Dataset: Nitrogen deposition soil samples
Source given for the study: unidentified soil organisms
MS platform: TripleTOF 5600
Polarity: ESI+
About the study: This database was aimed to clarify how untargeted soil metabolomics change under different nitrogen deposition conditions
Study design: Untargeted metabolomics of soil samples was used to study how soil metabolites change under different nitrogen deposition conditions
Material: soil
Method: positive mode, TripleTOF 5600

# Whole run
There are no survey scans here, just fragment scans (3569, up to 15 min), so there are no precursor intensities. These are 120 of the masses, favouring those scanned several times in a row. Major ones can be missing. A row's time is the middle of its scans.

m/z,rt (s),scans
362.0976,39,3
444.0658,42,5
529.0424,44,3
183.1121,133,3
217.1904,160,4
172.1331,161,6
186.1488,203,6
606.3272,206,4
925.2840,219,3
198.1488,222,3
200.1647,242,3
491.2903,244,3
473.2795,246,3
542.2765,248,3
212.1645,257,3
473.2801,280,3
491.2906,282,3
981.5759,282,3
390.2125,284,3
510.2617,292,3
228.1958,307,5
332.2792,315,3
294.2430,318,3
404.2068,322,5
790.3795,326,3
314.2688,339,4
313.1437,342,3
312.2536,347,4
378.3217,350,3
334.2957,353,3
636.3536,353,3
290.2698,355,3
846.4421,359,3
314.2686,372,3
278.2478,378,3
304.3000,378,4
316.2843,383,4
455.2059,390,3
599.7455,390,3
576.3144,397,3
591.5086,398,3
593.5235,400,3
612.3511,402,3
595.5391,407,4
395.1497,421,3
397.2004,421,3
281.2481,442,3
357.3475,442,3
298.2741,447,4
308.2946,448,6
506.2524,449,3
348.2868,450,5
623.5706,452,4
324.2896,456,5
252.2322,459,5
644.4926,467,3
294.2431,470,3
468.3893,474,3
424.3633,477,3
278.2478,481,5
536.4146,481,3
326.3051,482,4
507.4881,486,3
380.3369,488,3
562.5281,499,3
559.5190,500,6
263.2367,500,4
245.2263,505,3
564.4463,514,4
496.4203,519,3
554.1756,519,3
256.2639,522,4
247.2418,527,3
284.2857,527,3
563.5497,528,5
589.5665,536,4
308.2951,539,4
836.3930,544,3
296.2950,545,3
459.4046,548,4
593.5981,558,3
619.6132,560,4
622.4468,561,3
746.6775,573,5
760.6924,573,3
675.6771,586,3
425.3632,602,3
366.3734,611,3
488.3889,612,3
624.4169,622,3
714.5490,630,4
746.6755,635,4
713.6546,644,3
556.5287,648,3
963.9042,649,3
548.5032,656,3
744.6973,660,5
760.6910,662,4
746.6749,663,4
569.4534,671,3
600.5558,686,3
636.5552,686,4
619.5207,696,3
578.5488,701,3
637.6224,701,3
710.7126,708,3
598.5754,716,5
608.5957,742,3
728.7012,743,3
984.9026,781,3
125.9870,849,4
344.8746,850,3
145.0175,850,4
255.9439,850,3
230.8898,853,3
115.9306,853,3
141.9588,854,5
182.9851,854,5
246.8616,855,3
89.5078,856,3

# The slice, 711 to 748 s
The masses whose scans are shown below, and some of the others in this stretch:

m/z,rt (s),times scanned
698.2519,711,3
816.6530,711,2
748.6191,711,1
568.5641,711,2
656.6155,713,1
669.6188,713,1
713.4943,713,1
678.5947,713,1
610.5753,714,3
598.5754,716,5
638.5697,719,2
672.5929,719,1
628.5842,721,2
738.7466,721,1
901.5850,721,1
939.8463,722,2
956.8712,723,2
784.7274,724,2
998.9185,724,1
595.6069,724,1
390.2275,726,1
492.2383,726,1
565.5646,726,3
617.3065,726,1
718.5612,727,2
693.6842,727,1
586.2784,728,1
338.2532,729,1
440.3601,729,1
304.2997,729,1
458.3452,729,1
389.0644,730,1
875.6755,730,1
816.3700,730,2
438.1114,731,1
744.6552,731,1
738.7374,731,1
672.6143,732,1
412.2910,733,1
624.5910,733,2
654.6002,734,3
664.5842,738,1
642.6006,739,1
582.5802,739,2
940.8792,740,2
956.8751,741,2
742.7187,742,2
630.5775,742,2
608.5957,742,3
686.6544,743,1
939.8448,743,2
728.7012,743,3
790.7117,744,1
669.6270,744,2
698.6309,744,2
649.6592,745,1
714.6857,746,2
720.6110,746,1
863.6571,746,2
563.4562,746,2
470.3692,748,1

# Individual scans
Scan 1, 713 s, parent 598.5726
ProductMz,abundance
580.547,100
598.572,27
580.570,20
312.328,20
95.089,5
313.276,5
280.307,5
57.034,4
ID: Ion C37H76NO4+, likely [M+H]+ of C37H75NO4; structure open. Likely class: Sphingolipids. This scan alone may not settle the call.
Peak formulas, by exact mass: 57.034 C3H5O+; 312.328 C20H42NO+; 580.570 C37H74NO3+; 598.572 C37H76NO4+ (precursor)

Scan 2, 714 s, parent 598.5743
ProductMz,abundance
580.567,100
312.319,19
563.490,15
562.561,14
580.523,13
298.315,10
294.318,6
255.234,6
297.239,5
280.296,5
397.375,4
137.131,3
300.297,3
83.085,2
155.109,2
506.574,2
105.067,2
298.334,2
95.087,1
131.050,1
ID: Ion C37H76NO4+, likely [M+H]+ of C37H75NO4; structure open. Likely class: Sphingolipids.
Peak formulas, by exact mass: 255.234 C16H31O2+; 294.318 C20H40N+; 297.239 C18H33O3+; 580.567 C37H74NO3+

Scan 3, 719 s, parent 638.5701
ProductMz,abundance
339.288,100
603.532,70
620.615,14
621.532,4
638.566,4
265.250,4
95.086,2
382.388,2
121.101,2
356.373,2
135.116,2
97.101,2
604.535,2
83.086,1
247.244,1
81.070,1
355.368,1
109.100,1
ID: The fragments point to diacylglycerol: DG 18:1_18:1, C39H72O5, [M+NH4]+.
Peak formulas, by exact mass: 339.288 C21H39O3+; 603.532 C39H71O4+; 638.566 C39H76NO5+ (precursor)

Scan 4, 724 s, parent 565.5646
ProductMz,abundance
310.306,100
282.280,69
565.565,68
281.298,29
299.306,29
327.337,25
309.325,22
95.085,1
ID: Ion formula C36H73N2O2+; adduct and structure open. Likely class: Fatty Acyls.
Peak formulas, by exact mass: 281.298 C18H37N2+; 282.280 C18H36NO+; 299.306 C18H39N2O+; 309.325 C20H41N2+; 327.337 C20H43N2O+; 565.565 C36H73N2O2+ (precursor)

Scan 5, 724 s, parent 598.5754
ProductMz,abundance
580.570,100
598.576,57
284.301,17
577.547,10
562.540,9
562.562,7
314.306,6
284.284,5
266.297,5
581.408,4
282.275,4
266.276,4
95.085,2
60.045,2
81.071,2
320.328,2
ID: Ion C37H76NO4+, likely [M+H]+ of C37H75NO4; structure open. Likely class: Sphingolipids. This scan alone may not settle the call.
Peak formulas, by exact mass: 314.306 C19H40NO2+; 580.570 C37H74NO3+; 598.576 C37H76NO4+ (precursor)

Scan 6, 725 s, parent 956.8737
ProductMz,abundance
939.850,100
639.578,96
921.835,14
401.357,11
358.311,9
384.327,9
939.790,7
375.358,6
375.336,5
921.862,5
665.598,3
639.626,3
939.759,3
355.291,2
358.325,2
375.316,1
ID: Neutral losses: NH3 to 939.850, H2O + NH3 to 921.835. No formula scored well. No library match.

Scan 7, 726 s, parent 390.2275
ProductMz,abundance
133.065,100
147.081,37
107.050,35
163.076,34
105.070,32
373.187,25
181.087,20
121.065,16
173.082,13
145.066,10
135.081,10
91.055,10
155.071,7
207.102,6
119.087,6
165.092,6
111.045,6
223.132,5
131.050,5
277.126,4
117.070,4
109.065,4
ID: Ion formula C22H32NO5+; adduct and structure open.
Peak formulas, by exact mass: 91.055 C7H7+; 105.070 C8H9+; 107.050 C7H7O+; 111.045 C6H7O2+; 121.065 C8H9O+; 131.050 C9H7O+; 133.065 C9H9O+; 135.081 C9H11O+; 145.066 C10H9O+; 147.081 C10H11O+; 155.071 C8H11O3+; 163.076 C10H11O2+; 165.092 C10H13O2+; 173.082 C8H13O4+; 181.087 C10H13O3+; 207.102 C12H15O3+; 223.132 C13H19O3+

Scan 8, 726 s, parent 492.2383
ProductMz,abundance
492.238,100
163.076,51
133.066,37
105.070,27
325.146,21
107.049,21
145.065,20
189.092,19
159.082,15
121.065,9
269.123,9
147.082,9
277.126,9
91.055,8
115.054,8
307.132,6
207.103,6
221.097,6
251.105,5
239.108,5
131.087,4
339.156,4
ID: Ion formula C29H34NO6+; adduct and structure open.
Peak formulas, by exact mass: 91.055 C7H7+; 105.070 C8H9+; 107.049 C7H7O+; 115.054 C9H7+; 121.065 C8H9O+; 133.066 C9H9O+; 145.065 C10H9O+; 147.082 C10H11O+; 163.076 C10H11O2+; 189.092 C12H13O2+; 207.103 C12H15O3+; 221.097 C16H13O+; 239.108 C16H15O2+; 251.105 C17H15O2+; 307.132 C20H19O3+; 339.156 C21H23O4+; 492.238 C29H34NO6+ (precursor)

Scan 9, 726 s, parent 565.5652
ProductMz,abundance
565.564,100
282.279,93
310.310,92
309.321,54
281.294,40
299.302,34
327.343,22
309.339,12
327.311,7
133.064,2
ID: Likely N-[2-(hexadecanoylamino)ethyl]octadecanamide, CCCCCCCCCCCCCCCCCC(=O)NCCNC(=O)CCCCCCCCCCCCCCC or a close isomer (C36H72N2O2, [M+H]+). Likely class: Fatty Acyls.
Peak formulas, by exact mass: 281.294 C18H37N2+; 282.279 C18H36NO+; 299.302 C18H39N2O+; 310.310 C20H40NO+; 565.564 C36H73N2O2+ (precursor)

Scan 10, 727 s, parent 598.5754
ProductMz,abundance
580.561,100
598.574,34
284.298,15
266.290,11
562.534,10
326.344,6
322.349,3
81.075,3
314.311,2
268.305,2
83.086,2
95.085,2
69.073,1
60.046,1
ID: Ion C37H76NO4+, likely [M+H]+ of C37H75NO4; structure open. Likely class: Sphingolipids. This scan alone may not settle the call.
Peak formulas, by exact mass: 326.344 C21H44NO+; 580.561 C37H74NO3+; 598.574 C37H76NO4+ (precursor)

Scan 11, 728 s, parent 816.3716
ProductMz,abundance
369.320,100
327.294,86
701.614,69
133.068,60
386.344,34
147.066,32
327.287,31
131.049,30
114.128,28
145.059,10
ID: Small ions: 145.059 C5H9N2O3+, 114.128 C7H16N+. No formula scored well. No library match.

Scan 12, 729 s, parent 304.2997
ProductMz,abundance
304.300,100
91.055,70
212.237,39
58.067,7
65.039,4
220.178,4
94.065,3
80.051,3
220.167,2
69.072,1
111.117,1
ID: Benzododecinium, CCCCCCCCCCCC[N+](C)(C)Cc1ccccc1 or a close isomer (C21H38N, [M]+). Likely class: Benzene and substituted derivatives.
Peak formulas, by exact mass: 58.067 C3H8N+; 65.039 C5H5+; 80.051 C5H6N+; 91.055 C7H7+; 94.065 C6H8N+; 212.237 C14H30N+; 304.300 C21H38N+ (precursor)
Candidates for C21H38N [M]+, with the chance of each: Benzododecinium, CCCCCCCCCCCC[N+](C)(C)Cc1ccccc1 (47%); none of these (53%)

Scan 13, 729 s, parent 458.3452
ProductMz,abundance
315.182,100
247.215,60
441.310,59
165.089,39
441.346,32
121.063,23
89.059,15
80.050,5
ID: Ion formula C25H48NO6+; adduct and structure open.
Peak formulas, by exact mass: 121.063 C8H9O+; 165.089 C10H13O2+; 315.182 C16H27O6+

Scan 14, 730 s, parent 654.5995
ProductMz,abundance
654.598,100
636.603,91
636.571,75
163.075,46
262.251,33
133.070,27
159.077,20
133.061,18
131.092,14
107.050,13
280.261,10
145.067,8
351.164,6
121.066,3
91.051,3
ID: Ion formula probably C40H80NO5+. This scan alone may not settle the call.
Peak formulas, by exact mass: 107.050 C7H7O+; 163.075 C10H11O2+; 262.251 C18H32N+; 280.261 C18H34NO+; 654.598 C40H80NO5+ (precursor)

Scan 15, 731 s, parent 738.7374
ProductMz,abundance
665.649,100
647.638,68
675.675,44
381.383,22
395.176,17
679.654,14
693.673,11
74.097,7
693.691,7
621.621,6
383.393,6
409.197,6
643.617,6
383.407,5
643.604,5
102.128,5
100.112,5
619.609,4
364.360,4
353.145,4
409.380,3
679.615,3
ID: Neutral losses: C2H7N to 693.673. Small ions: 102.128 C6H16N+, 74.097 C4H12N+. No formula scored well. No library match.

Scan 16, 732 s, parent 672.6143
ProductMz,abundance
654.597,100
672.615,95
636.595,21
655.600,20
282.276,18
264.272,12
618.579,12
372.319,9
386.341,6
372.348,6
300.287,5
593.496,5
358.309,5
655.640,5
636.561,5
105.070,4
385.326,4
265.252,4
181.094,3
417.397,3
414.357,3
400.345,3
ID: Ion formula probably C40H82NO6+. Another ion of the same compound would help confirm this.
Peak formulas, by exact mass: 282.276 C18H36NO+; 300.287 C18H38NO2+; 358.309 C24H40NO+; 372.348 C22H46NO3+; 618.579 C40H76NO3+; 636.595 C40H78NO4+; 654.597 C40H80NO5+; 672.615 C40H82NO6+ (precursor)

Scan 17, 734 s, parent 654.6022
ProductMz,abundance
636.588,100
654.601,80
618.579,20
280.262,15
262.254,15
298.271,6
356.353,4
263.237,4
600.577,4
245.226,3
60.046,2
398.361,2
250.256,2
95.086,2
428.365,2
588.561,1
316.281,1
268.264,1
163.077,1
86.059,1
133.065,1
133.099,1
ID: Ion formula C40H80NO5+; adduct and structure open. Likely class: Sphingolipids.
Peak formulas, by exact mass: 262.254 C18H32N+; 263.237 C18H31O+; 280.262 C18H34NO+; 298.271 C18H36NO2+; 356.353 C22H46NO2+; 618.579 C40H76NO3+; 636.588 C40H78NO4+; 654.601 C40H80NO5+ (precursor)

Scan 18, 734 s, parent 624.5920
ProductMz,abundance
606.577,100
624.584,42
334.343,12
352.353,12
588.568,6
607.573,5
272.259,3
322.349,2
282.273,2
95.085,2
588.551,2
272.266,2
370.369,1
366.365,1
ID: A weak lead: Cer 39:1;O3, C39H77NO4, [M+H]+.
Peak formulas, by exact mass: 334.343 C23H44N+; 588.568 C39H74NO2+; 606.577 C39H76NO3+

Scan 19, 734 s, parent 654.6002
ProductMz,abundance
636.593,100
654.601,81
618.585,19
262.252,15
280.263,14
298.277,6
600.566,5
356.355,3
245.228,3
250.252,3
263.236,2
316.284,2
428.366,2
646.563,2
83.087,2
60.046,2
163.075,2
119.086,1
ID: Ion formula C40H80NO5+; adduct and structure open. Likely class: Sphingolipids.
Peak formulas, by exact mass: 262.252 C18H32N+; 280.263 C18H34NO+; 298.277 C18H36NO2+; 600.566 C40H74NO2+; 618.585 C40H76NO3+; 636.593 C40H78NO4+; 654.601 C40H80NO5+ (precursor)

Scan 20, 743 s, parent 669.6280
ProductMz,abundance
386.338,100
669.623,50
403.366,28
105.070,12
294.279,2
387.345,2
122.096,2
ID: Tentatively CCCCCCCCCCCCCCCCCC(=O)NCc1cccc(CNC(=O)CCCCCCCCCCCCCCCCC)c1 or a related isomer (C44H80N2O2, [M+H]+).
Peak formulas, by exact mass: 105.070 C8H9+; 386.338 C26H44NO+; 403.366 C26H47N2O+; 669.623 C44H81N2O2+ (precursor)

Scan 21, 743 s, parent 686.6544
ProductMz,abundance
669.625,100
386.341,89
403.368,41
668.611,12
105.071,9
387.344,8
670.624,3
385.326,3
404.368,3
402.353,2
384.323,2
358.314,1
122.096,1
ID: Comes out with scan 20, and the two masses fit one molecule, C44H80N2O2, as [M+H]+ there and [M+NH4]+ here. The ion is then C44H84N3O2+.
Peak formulas, by exact mass: 105.071 C8H9+; 386.341 C26H44NO+; 403.368 C26H47N2O+; 669.625 C44H81N2O2+
Candidates for C44H80N2O2 [M+NH4]+, with the chance of each: CCCCCCCCCCCCCCCCCC(=O)NCc1cccc(CNC(=O)CCCCCCCCCCCCCCCCC)c1 (48%); CCCCCCCCCCCCCCCCCC(=O)NCc1ccc(CNC(=O)CCCCCCCCCCCCCCCCC)cc1 (3%); none of these (49%)

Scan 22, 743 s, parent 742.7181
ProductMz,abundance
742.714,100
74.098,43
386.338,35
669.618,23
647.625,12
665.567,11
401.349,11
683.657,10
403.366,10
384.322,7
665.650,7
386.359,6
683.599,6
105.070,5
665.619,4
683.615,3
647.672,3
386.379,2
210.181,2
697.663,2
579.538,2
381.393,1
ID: Tentative formulas, best first: C48H92N3O2+, score 0.53. If C48H92N3O2+: assigned ions: 697.663 C46H85N2O2+, 647.672 C44H87O2+, 647.625 C45H79N2+, 403.366 C26H47N2O+, 401.349 C26H45N2O+, 386.379 C27H48N+, 386.338 C26H44NO+, 384.322 C26H42NO+, 105.070 C8H9+, 74.098 C4H12N+. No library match.

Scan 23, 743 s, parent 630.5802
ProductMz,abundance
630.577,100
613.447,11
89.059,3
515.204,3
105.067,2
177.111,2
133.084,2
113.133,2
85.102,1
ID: Ion formula C39H77NNaO3+; adduct and structure open. Another ion of the same compound would help confirm this.

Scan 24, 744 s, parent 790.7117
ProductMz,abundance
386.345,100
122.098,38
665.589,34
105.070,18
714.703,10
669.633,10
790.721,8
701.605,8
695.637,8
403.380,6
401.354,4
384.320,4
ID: Small ions: 122.098 C8H12N+, 105.070 C8H9+. No formula scored well. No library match.

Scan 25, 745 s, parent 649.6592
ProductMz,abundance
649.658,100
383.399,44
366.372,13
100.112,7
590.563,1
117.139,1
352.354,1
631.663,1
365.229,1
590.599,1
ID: Ion C42H85N2O2+, likely [M+H]+ of C42H84N2O2; structure open. Likely class: Fatty Acyls.
Peak formulas, by exact mass: 100.112 C6H14N+; 366.372 C24H48NO+; 383.399 C24H51N2O+; 649.658 C42H85N2O2+ (precursor)
Candidates for C42H84N2O2 [M+H]+, with the chance of each: N-[6-(octadecanoylamino)hexyl]octadecanamide, CCCCCCCCCCCCCCCCCC(=O)NCCCCCCNC(=O)CCCCCCCCCCCCCCCCC (57%); none of these (43%)

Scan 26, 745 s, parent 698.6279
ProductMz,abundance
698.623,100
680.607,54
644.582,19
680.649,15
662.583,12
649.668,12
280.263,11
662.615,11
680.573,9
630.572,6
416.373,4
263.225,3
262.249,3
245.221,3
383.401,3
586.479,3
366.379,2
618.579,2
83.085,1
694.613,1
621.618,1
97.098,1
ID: Ion formula probably C42H84NO6+.

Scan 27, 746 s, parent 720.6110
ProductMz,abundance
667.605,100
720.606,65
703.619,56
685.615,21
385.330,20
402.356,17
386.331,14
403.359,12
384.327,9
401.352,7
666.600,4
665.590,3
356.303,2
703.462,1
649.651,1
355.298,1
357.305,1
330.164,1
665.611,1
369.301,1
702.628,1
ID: Ion formula probably C42H83NNaO6+. Another ion of the same compound would help confirm this.
Peak formulas, by exact mass: 385.330 C23H45O4+; 402.356 C23H48NO4+; 720.606 C42H83NNaO6+ (precursor)

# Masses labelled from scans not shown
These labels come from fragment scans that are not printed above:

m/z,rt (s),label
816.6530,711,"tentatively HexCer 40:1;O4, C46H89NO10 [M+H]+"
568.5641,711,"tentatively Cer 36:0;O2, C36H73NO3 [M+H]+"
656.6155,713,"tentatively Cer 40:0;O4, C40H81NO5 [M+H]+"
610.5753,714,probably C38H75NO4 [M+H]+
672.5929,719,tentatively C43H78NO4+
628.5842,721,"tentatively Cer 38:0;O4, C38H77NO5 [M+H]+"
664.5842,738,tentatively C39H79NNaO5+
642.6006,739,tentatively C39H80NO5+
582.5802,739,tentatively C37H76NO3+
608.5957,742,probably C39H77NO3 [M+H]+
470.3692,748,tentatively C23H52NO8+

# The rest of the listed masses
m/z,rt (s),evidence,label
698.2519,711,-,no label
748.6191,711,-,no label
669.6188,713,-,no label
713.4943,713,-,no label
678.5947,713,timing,probably [M+Na]+ of the molecule that gives 656.6155 (tentatively Cer 40:0;O4)
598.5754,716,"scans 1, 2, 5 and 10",probably C37H75NO4 [M+H]+
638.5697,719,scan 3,"DG 18:1_18:1, C39H72O5 [M+NH4]+"
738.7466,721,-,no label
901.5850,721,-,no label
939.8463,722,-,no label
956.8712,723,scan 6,no label
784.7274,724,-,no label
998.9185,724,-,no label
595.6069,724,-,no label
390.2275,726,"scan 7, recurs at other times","C22H32NO5+ (perhaps background, or a peak's tail)"
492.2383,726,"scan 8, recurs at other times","C29H34NO6+ (perhaps background, or a peak's tail)"
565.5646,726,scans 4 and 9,"likely N-[2-(hexadecanoylamino)ethyl]octadecanamide or an isomer, C36H72N2O2 [M+H]+, usually a lab contaminant"
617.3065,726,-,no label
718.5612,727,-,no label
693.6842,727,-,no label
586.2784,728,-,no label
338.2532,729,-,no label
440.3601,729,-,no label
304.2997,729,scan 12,"Benzododecinium or an isomer, C21H38N [M]+, usually a lab contaminant"
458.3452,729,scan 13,C25H48NO6+
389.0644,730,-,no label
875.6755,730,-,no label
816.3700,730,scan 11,no label
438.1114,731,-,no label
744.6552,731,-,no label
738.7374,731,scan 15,no label
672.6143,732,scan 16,tentatively C40H82NO6+
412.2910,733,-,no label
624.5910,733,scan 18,"tentatively Cer 39:1;O3, C39H77NO4 [M+H]+"
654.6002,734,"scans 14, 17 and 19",tentatively C40H80NO5+
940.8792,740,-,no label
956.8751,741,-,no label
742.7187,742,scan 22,no label
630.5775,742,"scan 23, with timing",probably [M+Na]+ of the molecule that gives 608.5957 (C39H77NO3)
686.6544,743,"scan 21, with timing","probably [M+NH4]+ of the molecule that gives 669.6270 (C44H80N2O2), usually a lab contaminant"
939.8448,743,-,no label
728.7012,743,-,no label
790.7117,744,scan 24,no label
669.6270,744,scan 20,"tentatively CCCCCCCCCCCCCCCCCC(=O)NCc1cccc(CNC(=O)CCCCCCCCCCCCCCCCC)c1 or an isomer, C44H80N2O2 [M+H]+, usually a lab contaminant"
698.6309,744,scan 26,tentatively C42H84NO6+
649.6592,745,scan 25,probably C42H84N2O2 [M+H]+
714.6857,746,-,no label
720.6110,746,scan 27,tentatively C42H83NNaO6+
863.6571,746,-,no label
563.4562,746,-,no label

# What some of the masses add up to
- At 713 s, 2 masses probably come from one molecule, tentatively Cer 40:0;O4 (C40H81NO5): 656.6155 [M+H]+ and 678.5947 [M+Na]+.
- At 742 s, 2 masses probably come from one molecule, C39H77NO3: 608.5957 [M+H]+ and 630.5775 [M+Na]+.
- At 744 s, 2 masses probably come from one molecule, tentatively CCCCCCCCCCCCCCCCCC(=O)NCc1cccc(CNC(=O)CCCCCCCCCCCCCCCCC)c1 or an isomer (C44H80N2O2), usually a lab contaminant: 669.6270 [M+H]+ and 686.6544 [M+NH4]+.